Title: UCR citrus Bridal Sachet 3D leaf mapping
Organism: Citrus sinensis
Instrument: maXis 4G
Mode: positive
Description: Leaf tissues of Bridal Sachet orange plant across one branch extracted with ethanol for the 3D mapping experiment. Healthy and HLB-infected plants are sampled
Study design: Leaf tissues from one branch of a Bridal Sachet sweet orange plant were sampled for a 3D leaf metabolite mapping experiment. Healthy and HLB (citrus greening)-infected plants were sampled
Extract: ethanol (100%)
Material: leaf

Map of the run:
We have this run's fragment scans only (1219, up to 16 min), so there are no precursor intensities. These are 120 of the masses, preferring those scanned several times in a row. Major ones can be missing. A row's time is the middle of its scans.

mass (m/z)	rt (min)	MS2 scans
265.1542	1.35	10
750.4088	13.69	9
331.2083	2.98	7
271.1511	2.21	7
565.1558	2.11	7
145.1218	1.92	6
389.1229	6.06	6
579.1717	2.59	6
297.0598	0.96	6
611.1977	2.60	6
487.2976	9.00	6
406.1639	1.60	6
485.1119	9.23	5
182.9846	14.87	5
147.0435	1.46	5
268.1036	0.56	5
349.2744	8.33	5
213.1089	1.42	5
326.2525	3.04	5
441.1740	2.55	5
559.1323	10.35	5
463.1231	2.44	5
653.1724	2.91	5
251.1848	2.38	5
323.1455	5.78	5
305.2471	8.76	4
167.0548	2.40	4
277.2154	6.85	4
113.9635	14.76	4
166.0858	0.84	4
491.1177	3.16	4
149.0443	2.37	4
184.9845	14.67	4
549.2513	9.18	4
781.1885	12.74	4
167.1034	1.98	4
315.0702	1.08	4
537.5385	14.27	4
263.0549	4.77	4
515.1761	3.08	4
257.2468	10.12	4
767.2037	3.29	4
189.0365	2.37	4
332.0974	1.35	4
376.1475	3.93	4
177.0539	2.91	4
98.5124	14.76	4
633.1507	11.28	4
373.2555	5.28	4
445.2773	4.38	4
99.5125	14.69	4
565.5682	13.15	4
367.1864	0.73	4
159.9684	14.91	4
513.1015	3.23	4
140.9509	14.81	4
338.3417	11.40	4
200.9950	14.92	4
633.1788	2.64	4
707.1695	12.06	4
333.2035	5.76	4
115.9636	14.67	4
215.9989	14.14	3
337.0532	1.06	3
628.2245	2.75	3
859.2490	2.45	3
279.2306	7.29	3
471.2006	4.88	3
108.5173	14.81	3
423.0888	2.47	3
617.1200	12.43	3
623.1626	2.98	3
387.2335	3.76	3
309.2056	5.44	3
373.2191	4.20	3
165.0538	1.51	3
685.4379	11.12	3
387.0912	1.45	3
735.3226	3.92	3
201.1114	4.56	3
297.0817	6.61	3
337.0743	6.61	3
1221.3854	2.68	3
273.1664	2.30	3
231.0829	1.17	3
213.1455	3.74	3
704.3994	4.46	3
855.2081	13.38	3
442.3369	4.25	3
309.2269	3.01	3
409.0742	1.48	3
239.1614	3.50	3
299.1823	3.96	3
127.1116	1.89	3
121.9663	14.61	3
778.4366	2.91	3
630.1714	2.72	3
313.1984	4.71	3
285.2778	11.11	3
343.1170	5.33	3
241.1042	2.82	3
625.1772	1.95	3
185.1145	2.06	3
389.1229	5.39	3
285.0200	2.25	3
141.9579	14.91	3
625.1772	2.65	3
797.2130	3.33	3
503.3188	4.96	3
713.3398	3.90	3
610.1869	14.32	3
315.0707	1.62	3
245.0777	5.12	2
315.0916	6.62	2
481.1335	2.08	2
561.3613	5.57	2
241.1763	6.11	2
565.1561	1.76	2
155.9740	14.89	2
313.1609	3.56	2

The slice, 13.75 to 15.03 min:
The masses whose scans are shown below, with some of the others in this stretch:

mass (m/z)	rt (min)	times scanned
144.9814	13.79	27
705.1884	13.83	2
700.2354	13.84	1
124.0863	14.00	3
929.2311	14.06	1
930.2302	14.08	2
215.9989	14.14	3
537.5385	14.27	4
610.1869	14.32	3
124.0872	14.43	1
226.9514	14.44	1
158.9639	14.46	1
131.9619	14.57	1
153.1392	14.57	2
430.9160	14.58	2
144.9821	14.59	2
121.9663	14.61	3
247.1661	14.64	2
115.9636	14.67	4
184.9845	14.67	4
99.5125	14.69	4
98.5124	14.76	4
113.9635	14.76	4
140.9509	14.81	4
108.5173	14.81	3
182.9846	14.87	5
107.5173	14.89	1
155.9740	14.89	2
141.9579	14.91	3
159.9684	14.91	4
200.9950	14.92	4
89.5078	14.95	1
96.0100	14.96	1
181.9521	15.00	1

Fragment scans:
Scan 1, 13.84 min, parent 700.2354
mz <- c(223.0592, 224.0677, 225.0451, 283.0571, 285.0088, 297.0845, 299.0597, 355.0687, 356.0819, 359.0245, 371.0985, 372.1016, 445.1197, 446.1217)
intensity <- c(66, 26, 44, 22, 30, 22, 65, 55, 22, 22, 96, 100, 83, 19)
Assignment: Reads as siloxane background ion. This scan alone may not settle the call. Estimated probability 0.93.

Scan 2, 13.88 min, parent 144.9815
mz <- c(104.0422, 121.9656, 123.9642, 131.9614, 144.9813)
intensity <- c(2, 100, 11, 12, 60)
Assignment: Reads as inorganic or metal-containing ion. Estimated probability 0.80.

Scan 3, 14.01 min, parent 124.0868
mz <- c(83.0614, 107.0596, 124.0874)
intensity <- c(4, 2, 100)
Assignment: The ion is C6H10N3+. This scan alone may not settle the call. Estimated probability 0.98.
Fragment ions:
  83.0614 C4H7N2+ loss of C2H3N
  107.0596 C6H7N2+ loss of NH3
  124.0874 C6H10N3+ precursor

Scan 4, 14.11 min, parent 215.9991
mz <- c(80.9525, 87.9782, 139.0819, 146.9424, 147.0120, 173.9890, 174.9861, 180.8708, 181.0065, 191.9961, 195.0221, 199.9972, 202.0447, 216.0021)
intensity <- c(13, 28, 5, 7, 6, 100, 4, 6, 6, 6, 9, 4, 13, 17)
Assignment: Reads as inorganic or metal-containing ion. This scan alone may not settle the call. Estimated probability 0.78.

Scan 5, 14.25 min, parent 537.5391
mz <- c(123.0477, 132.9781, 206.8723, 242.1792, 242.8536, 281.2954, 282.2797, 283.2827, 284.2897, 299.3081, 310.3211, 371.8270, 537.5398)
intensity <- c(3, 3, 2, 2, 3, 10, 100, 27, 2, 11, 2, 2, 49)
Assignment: [M+H]+ of C34H68N2O2; a weak lead is N-[2-(hexadecanoylamino)ethyl]hexadecanamide, CCCCCCCCCCCCCCCC(=O)NCCNC(=O)CCCCCCCCCCCCCCC or something close to it. This scan alone may not settle the call. Estimated probability 0.59.
Fragment ions:
  281.2954 C18H37N2+
  282.2797 C18H36NO+

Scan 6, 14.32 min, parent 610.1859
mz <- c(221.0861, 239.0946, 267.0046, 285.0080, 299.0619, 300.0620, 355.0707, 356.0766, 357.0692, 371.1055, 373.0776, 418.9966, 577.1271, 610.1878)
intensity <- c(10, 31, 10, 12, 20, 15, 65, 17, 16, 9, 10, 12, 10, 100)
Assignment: Reads as siloxane background ion. Estimated probability 0.95.

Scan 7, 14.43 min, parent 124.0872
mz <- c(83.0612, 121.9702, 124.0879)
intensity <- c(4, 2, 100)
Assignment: Tentative composition C6H10N3+. This scan alone may not settle the call. Estimated probability 0.89.
Fragment ions:
  83.0612 C4H7N2+ loss of C2H3N
  124.0879 C6H10N3+ precursor

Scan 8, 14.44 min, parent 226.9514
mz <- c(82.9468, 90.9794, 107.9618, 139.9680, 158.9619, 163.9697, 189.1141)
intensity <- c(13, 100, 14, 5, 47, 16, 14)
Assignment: Reads as salt cluster ion. This scan alone may not settle the call. Estimated probability 0.95.

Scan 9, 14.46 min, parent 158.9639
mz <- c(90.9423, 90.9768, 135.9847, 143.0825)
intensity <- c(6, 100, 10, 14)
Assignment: Reads as salt cluster ion. Estimated probability 0.80.

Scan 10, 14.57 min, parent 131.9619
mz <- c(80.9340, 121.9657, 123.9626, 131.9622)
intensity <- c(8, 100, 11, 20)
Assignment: Reads as inorganic or metal-containing ion. This scan alone may not settle the call. Estimated probability 0.78.

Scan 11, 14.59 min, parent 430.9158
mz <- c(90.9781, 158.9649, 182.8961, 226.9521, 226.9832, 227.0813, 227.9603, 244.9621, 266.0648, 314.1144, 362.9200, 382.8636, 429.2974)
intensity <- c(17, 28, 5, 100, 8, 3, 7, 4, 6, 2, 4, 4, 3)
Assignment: Reads as salt cluster ion. Estimated probability 0.80.

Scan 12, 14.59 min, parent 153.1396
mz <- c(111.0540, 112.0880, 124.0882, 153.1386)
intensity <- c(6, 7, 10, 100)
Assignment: The ion is C9H17N2+. This scan alone may not settle the call.

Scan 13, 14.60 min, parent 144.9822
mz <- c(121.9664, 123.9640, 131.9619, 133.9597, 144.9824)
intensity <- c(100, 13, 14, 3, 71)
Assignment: Reads as inorganic or metal-containing ion. Estimated probability 0.80.

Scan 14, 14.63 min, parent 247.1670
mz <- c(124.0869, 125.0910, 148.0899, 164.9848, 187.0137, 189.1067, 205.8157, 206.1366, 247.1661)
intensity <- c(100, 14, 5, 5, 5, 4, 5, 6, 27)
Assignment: The ion is C12H19N6+. This scan alone may not settle the call. Estimated probability 0.97.
Fragment ions:
  124.0869 C6H10N3+
  247.1661 C12H19N6+ precursor

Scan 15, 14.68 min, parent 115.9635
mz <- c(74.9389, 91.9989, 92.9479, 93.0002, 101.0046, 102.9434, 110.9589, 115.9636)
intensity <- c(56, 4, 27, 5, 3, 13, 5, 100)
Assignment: Reads as inorganic or metal-containing ion. This scan alone may not settle the call. Estimated probability 0.78.

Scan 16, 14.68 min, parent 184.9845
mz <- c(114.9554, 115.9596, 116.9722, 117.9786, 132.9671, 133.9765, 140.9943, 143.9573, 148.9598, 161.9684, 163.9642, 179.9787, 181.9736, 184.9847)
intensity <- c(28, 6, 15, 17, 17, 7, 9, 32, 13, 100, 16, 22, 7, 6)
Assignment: Reads as inorganic or metal-containing ion. Estimated probability 0.80.

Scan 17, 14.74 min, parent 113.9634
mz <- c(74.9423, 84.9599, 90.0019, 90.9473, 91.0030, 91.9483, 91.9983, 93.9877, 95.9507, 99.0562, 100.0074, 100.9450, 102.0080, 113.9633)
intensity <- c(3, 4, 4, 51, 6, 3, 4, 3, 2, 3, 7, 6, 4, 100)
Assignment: Reads as inorganic or metal-containing ion. Estimated probability 0.80.

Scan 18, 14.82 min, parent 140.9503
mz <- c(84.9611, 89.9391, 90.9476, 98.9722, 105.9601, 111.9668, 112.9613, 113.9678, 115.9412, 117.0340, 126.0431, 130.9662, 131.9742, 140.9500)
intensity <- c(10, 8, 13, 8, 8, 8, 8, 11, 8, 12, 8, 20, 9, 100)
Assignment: Reads as inorganic or metal-containing ion. This scan alone may not settle the call. Estimated probability 0.78.

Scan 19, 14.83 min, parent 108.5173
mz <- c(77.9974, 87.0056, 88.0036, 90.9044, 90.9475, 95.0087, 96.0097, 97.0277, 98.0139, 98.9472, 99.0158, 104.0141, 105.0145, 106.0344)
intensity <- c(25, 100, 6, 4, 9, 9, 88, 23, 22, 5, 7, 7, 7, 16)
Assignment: Reads as inorganic or metal-containing ion. This scan alone may not settle the call. Estimated probability 0.76.

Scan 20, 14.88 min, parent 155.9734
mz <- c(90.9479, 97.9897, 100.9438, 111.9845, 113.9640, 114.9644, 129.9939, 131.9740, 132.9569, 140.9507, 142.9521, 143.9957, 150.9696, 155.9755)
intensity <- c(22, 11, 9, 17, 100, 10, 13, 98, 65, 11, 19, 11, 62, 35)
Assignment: Reads as inorganic or metal-containing ion. Estimated probability 0.80.

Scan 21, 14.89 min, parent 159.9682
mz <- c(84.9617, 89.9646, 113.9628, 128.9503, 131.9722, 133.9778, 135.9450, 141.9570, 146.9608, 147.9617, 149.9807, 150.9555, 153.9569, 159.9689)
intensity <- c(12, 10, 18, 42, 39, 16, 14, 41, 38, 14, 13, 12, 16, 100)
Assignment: Reads as inorganic or metal-containing ion. This scan alone may not settle the call. Estimated probability 0.78.

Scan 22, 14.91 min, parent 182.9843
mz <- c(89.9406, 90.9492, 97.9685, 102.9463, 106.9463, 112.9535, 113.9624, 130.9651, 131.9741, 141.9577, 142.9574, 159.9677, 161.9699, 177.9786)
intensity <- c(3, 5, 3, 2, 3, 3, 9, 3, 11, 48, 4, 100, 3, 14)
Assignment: Reads as inorganic or metal-containing ion. Estimated probability 0.80.

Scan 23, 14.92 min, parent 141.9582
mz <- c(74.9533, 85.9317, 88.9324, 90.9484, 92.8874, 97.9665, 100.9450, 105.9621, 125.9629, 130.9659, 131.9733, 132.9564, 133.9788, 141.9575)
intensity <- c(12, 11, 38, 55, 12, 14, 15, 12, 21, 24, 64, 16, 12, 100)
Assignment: Reads as inorganic or metal-containing ion. This scan alone may not settle the call. Estimated probability 0.78.

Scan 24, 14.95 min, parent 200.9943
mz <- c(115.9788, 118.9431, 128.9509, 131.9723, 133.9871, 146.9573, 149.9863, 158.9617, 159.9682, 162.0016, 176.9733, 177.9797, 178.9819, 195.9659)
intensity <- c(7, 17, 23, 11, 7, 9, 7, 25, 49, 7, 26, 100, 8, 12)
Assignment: Reads as inorganic or metal-containing ion. Estimated probability 0.80.

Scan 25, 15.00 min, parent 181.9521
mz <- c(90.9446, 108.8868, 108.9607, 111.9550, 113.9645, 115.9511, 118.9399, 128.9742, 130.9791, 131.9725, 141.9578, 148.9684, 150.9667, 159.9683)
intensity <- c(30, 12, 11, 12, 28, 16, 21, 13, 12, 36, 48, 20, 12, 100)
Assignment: Reads as inorganic or metal-containing ion. This scan alone may not settle the call. Estimated probability 0.78.

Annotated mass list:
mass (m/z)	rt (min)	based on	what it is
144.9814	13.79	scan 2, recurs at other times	probably an inorganic or metal-containing ion (perhaps background, or a peak's tail)
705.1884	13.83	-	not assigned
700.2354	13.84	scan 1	probably a siloxane background ion
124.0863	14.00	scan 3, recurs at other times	probably C6H10N3+ (perhaps background, or a peak's tail)
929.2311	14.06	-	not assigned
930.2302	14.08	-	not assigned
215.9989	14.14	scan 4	probably an inorganic or metal-containing ion
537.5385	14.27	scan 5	tentatively N-[2-(hexadecanoylamino)ethyl]hexadecanamide or an isomer, C34H68N2O2 [M+H]+, usually a lab contaminant
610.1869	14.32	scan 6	probably a siloxane background ion
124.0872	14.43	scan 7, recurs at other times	tentatively C6H10N3+ (perhaps background, or a peak's tail)
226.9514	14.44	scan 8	probably a salt cluster ion
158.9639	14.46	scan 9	probably a salt cluster ion
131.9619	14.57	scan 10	probably an inorganic or metal-containing ion
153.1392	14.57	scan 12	probably C9H17N2+
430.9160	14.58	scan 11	probably a salt cluster ion
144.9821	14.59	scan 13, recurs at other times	probably an inorganic or metal-containing ion (perhaps background, or a peak's tail)
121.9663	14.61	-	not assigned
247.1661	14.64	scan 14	probably C12H19N6+
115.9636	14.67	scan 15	probably an inorganic or metal-containing ion
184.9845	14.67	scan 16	probably an inorganic or metal-containing ion
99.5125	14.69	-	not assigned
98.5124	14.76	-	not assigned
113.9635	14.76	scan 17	probably an inorganic or metal-containing ion
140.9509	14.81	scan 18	probably an inorganic or metal-containing ion
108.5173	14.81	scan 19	probably an inorganic or metal-containing ion
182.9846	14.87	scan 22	probably an inorganic or metal-containing ion
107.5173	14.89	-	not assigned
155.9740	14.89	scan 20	probably an inorganic or metal-containing ion
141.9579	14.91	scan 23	probably an inorganic or metal-containing ion
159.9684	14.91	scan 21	probably an inorganic or metal-containing ion
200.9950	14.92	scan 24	probably an inorganic or metal-containing ion
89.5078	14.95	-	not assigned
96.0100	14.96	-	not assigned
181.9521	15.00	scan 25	probably an inorganic or metal-containing ion